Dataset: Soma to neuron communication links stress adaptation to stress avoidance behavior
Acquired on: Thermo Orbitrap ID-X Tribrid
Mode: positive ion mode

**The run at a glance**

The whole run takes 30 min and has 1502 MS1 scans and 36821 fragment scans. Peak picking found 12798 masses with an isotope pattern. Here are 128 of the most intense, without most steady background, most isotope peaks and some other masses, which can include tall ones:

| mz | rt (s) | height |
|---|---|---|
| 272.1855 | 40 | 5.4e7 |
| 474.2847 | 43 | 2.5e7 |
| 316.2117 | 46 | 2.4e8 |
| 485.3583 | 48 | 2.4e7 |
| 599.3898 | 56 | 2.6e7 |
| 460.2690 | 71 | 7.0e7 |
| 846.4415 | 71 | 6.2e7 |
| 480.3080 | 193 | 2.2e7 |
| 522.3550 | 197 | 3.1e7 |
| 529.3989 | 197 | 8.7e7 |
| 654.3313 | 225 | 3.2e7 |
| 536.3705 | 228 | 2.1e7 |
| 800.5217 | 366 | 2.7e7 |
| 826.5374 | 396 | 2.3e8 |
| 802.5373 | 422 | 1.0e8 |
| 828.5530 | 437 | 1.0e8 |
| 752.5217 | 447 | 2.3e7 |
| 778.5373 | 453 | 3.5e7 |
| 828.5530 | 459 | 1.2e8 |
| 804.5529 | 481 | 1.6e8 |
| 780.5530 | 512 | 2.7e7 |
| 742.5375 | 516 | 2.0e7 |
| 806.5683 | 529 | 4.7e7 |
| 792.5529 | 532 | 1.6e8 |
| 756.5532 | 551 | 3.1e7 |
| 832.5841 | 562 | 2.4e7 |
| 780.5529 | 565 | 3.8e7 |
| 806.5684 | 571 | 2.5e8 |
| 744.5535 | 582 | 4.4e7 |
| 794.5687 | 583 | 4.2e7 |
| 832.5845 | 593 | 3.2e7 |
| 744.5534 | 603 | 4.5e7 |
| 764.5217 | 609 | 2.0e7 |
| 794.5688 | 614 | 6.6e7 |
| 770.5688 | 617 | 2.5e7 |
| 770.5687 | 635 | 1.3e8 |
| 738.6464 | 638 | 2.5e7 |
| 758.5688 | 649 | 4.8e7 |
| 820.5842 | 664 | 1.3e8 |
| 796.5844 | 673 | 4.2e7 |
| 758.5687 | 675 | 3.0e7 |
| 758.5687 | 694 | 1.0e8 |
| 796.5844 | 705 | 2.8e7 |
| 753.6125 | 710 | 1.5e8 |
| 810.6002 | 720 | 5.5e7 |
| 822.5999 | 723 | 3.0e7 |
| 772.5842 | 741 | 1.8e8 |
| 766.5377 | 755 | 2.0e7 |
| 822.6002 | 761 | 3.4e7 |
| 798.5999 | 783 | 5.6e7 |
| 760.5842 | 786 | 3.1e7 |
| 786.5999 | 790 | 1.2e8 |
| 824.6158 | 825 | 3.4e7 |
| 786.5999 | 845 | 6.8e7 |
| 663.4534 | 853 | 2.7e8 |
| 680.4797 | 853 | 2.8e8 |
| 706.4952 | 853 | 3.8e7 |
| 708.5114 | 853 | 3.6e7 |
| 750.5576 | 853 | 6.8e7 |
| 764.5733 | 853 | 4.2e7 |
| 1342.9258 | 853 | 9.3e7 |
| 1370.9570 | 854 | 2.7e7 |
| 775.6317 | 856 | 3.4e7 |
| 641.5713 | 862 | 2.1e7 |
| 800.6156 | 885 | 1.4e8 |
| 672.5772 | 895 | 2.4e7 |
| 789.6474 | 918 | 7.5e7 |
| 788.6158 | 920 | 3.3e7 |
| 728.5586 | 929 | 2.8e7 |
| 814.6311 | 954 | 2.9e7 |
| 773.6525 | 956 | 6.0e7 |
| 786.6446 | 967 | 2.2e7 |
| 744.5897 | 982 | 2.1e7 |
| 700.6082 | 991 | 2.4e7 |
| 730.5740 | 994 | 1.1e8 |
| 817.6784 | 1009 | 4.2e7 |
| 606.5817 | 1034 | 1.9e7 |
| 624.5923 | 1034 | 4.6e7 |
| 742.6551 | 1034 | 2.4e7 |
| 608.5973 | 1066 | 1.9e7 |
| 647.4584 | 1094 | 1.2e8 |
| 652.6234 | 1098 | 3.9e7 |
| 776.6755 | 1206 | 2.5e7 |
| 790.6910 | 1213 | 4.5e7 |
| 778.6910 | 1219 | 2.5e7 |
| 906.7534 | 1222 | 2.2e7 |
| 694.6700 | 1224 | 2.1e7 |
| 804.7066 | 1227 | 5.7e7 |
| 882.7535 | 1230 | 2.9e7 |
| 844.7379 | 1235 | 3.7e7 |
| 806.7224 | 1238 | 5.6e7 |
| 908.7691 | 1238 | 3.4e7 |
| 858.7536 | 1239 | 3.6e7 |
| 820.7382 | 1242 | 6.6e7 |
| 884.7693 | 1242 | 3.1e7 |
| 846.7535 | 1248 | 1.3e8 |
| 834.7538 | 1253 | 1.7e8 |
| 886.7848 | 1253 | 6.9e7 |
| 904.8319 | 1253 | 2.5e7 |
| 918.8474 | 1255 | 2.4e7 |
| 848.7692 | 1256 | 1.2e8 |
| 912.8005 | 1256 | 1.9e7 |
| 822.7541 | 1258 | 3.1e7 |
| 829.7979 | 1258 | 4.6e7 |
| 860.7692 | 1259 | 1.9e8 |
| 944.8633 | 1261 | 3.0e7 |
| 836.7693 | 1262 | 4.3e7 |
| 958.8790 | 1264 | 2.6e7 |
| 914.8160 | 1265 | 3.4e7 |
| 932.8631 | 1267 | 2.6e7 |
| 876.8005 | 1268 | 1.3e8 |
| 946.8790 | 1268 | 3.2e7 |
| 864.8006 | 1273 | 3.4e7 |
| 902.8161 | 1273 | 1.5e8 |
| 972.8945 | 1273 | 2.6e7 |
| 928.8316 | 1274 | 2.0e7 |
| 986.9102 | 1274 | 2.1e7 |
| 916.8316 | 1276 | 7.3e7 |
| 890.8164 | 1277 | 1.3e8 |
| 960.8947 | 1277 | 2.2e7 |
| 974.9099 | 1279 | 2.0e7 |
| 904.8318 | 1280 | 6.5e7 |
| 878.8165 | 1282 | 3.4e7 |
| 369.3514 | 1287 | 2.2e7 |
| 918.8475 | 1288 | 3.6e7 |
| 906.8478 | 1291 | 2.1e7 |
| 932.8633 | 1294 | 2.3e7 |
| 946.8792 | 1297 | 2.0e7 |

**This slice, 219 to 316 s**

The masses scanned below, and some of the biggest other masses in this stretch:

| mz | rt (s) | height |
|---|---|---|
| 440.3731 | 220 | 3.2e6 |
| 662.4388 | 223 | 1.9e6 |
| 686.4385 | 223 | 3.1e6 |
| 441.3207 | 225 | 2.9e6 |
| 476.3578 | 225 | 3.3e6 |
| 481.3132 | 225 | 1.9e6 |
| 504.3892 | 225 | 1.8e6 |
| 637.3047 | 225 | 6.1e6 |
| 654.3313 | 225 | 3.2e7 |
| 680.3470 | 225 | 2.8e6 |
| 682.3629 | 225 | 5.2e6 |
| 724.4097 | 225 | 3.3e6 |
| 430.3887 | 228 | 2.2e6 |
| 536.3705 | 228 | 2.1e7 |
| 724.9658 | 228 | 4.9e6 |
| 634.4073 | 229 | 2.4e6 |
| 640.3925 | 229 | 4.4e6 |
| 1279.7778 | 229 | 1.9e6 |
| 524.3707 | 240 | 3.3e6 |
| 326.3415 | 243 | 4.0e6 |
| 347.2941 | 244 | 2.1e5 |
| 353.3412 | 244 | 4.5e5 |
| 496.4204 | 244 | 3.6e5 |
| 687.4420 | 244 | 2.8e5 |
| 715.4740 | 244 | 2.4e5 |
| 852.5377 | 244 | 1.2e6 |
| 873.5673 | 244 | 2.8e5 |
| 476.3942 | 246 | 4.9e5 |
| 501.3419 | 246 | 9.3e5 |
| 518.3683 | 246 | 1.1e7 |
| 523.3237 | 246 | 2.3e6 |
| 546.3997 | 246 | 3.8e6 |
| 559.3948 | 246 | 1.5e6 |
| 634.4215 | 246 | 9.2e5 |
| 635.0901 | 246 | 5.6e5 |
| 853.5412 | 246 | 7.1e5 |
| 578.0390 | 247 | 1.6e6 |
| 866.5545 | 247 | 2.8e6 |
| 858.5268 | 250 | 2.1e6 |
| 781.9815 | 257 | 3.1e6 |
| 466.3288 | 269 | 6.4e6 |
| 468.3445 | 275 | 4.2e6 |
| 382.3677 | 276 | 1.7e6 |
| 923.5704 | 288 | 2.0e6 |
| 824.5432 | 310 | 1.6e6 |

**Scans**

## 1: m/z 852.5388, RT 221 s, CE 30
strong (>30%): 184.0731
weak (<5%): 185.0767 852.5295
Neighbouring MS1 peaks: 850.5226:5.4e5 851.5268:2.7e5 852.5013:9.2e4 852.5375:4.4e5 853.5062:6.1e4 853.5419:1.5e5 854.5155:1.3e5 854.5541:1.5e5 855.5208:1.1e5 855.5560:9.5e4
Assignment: Best ion formula, uncertain: C46H79NO11P+.
Peak formulas, by exact mass:
852.5295 C46H79NO11P+ precursor
184.0731 C5H15NO4P+

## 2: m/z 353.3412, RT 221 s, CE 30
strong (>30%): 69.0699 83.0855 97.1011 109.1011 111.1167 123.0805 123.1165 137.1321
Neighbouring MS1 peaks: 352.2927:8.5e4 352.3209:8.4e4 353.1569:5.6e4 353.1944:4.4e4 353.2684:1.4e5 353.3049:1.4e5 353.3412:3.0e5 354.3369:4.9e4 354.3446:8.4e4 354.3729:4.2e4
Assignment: Ion C23H45O2+, likely [M+H]+ of C23H44O2; structure open. The spectrum may be mixed.
Peak formulas, by exact mass:
137.1321 C10H17+
123.1165 C9H15+
123.0805 C8H11O+
111.1167 C8H15+
109.1011 C8H13+
97.1011 C7H13+
83.0855 C6H11+
69.0699 C5H9+

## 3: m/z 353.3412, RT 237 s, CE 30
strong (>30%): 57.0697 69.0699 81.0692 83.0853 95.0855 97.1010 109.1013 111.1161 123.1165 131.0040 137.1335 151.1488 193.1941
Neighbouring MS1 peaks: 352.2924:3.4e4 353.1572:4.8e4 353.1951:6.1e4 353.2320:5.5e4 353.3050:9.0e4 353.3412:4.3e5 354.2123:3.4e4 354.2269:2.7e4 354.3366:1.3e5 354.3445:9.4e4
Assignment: Ion C23H45O2+, likely [M+H]+ of C23H44O2; structure open.
Peak formulas, by exact mass:
193.1941 C14H25+
123.1165 C9H15+
111.1161 C8H15+
109.1013 C8H13+
97.1010 C7H13+
95.0855 C7H11+
83.0853 C6H11+
81.0692 C6H9+
69.0699 C5H9+
57.0697 C4H9+

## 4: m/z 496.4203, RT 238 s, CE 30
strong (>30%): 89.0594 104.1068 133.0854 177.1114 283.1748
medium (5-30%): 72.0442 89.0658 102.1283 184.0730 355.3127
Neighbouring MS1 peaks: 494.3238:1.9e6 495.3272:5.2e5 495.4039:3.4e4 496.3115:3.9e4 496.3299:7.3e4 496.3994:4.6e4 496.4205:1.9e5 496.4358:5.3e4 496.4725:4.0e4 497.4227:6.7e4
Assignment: Best ion formula, uncertain: C26H58NO7+. This scan alone may not settle the call. The spectrum may be mixed.
Peak formulas, by exact mass:
283.1748 C12H27O7+

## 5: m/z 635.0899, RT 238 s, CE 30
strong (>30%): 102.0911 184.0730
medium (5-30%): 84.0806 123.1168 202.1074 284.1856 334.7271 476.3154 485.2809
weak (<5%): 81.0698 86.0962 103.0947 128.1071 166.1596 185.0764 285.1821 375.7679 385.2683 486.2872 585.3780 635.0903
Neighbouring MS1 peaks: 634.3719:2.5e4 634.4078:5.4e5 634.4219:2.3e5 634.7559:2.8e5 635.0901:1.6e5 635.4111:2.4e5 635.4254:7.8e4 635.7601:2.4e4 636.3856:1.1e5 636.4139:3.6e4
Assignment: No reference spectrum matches. Formula: undetermined. By mass alone: 123.1168 C9H15+, 102.0911 C5H12NO+, 84.0806 C5H10N+. The spectrum may be mixed.

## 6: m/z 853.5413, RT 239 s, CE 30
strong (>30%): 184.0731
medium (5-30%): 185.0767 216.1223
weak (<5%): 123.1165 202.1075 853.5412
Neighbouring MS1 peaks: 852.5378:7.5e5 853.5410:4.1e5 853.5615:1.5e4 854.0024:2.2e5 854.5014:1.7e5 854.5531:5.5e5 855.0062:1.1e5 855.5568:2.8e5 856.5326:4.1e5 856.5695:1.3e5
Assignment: Best ion formula, uncertain: C46H79NO11P+. The selected precursor is its M+1 isotope peak.

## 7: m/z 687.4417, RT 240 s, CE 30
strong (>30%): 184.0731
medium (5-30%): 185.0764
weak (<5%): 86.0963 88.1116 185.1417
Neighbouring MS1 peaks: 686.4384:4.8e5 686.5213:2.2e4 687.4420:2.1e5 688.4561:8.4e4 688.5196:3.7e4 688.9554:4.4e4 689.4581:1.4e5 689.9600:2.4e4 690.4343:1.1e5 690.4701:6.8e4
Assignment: Tentatively the lipid PS 30:2 (C36H66NO10P, [M+H-H2O]+). The selected precursor is its M+1 isotope peak.

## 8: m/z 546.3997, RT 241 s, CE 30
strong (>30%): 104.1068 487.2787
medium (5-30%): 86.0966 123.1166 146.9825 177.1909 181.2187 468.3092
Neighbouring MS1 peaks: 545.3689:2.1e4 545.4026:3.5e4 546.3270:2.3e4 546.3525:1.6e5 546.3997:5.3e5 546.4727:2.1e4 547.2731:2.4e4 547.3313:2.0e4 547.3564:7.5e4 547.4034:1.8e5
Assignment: Best ion formula, uncertain: C29H56NO8+. The call may need more than this one scan. Much of the strong signal is not assigned to this ion.

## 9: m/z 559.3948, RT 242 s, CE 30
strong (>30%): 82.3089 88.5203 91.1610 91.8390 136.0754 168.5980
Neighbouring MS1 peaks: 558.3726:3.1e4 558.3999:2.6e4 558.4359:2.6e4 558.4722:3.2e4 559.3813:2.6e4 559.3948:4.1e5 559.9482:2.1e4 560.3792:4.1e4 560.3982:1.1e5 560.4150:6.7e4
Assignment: The ion is C29H55N2O8+. Another ion of the same compound would help confirm this. Much of the strong signal is not assigned to this ion.

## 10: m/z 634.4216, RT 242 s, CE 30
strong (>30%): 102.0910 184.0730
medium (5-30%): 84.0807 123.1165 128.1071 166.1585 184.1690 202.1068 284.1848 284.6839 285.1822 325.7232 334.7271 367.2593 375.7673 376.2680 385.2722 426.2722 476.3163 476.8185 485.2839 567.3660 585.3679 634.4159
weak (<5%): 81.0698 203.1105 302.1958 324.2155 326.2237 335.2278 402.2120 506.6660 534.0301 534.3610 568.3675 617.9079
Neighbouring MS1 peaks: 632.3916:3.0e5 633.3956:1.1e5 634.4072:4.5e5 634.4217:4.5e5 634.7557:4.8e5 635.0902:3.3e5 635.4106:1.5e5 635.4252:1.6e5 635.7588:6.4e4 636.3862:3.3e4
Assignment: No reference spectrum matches. Formula candidates: C38H56N3O5+, score 0.24. By mass alone: 166.1585 C11H20N+, 128.1071 C7H14NO+, 123.1165 C9H15+, 102.0910 C5H12NO+, 84.0807 C5H10N+. The spectrum may be mixed.

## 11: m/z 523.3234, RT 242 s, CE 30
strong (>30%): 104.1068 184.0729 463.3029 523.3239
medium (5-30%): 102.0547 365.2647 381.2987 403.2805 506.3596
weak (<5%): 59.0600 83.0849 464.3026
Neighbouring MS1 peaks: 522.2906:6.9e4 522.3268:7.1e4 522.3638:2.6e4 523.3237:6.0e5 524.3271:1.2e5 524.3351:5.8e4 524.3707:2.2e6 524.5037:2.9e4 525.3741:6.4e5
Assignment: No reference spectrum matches. Formula: undetermined. By mass alone: 104.1068 C5H14NO+, 102.0547 C4H8NO2+.

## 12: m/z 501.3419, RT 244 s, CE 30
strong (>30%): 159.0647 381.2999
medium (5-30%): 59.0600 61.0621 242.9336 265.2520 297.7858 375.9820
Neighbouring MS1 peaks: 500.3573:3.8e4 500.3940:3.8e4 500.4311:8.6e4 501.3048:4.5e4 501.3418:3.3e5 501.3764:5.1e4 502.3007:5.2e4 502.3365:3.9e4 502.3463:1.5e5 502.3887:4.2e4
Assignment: [M+H]+ of C27H48O8; a weak lead is 2,3-diacetyloxypropyl 9-acetyloxyoctadecanoate, CCCCCCCCCC(CCCCCCCC(=O)OCC(COC(C)=O)OC(C)=O)OC(C)=O or something close to it.
Peak formulas, by exact mass:
381.2999 C23H41O4+
265.2520 C18H33O+
159.0647 C7H11O4+

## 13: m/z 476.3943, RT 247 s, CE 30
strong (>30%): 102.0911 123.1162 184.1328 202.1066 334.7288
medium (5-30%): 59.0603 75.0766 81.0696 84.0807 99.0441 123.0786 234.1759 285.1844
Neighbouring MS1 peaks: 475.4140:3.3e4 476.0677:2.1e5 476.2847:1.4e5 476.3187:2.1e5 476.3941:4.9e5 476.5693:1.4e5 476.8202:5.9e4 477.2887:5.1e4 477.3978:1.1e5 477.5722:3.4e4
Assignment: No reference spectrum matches. Formula candidates: C26H54NO6+, score 0.84. If C26H54NO6+: fragment formulas: 202.1066 C9H16NO4+, 184.1328 C10H18NO2+, 123.1162 C9H15+, 99.0441 C5H7O2+, 81.0696 C6H9+. The spectrum may be mixed.

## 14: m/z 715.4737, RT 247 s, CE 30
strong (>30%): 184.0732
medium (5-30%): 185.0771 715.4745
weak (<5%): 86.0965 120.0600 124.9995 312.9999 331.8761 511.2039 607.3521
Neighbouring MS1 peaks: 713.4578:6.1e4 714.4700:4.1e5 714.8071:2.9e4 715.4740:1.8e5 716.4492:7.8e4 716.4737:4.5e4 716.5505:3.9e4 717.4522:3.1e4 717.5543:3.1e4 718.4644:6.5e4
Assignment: Best ion formula, uncertain: C38H69NO9P+. The selected precursor is its M+1 isotope peak.

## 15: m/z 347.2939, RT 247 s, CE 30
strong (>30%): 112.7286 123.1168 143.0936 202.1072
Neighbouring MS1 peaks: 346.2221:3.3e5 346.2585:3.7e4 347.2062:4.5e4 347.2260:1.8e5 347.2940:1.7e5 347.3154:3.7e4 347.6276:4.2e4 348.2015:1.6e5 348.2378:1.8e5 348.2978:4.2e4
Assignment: The ion is C23H39O2+. This scan alone may not settle the call. Much of the strong signal is not assigned to this ion. The spectrum may be mixed.

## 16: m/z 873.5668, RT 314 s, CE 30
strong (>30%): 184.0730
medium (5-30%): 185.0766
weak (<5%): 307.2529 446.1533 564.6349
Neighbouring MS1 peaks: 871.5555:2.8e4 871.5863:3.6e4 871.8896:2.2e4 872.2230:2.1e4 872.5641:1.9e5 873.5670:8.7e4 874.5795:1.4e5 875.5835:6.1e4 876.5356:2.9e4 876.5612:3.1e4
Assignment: Best ion formula, uncertain: C46H83NO12P+. The selected precursor is its M+1 isotope peak.

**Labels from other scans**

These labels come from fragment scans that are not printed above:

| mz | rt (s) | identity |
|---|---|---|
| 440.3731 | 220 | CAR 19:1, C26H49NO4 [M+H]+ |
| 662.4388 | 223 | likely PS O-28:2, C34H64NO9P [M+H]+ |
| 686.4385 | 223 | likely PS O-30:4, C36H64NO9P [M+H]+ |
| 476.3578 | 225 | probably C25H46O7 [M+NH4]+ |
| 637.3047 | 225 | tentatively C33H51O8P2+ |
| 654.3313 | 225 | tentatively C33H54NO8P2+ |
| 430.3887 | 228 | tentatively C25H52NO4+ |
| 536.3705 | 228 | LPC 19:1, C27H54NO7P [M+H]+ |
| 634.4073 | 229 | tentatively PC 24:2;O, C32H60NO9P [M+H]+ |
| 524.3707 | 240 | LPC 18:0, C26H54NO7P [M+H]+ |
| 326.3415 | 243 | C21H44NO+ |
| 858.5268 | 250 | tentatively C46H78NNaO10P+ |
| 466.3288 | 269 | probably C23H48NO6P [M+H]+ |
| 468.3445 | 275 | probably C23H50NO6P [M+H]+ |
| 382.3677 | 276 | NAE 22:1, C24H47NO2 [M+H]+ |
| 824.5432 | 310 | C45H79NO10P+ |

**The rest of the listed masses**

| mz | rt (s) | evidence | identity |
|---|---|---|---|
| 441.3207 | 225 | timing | probably [M+H-H2O]+ of the molecule that gives 476.3578 (C25H46O7) |
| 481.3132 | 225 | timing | probably [M+Na]+ of the molecule that gives 476.3578 (C25H46O7) |
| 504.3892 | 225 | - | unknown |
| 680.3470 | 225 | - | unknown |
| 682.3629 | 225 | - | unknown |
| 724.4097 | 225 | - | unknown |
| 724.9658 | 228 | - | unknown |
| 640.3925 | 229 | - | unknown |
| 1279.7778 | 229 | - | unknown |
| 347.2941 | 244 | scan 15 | probably C23H39O2+ (the spectrum may be mixed) |
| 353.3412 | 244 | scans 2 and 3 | probably C23H44O2 [M+H]+ (the spectrum may be mixed) |
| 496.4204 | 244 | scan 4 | tentatively C26H58NO7+ (the spectrum may be mixed) |
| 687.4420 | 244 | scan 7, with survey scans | probably an isotope peak of 686.4385 |
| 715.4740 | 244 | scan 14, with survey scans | probably an isotope peak of 714.4712 |
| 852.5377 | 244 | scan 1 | tentatively C46H79NO11P+ |
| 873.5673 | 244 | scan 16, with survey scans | probably an isotope peak of 872.5631 |
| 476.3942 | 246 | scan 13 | unknown |
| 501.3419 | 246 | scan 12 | tentatively 2,3-diacetyloxypropyl 9-acetyloxyoctadecanoate or an isomer, C27H48O8 [M+H]+ |
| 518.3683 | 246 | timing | probably [M+NH4]+ of the molecule that gives 501.3419 (C27H48O8) |
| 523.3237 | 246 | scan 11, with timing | probably [M+Na]+ of the molecule that gives 501.3419 (C27H48O8) |
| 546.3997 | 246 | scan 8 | tentatively C29H56NO8+ (the spectrum may be mixed) |
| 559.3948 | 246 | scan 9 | probably C29H55N2O8+ (the spectrum may be mixed) |
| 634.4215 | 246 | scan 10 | unknown |
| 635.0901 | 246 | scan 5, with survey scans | probably an isotope peak of 634.4215 |
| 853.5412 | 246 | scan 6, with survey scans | probably an isotope peak of 852.5377 |
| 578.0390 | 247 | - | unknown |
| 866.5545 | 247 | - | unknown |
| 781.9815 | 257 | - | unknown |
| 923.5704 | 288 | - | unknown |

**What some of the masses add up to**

- At 225 s, 3 masses probably come from one molecule, C25H46O7: 476.3578 [M+NH4]+, 481.3132 [M+Na]+ and 441.3207 [M+H-H2O]+.
- At 246 s, 3 masses probably come from one molecule, tentatively 2,3-diacetyloxypropyl 9-acetyloxyoctadecanoate or an isomer (C27H48O8): 501.3419 [M+H]+, 523.3237 [M+Na]+ and 518.3683 [M+NH4]+.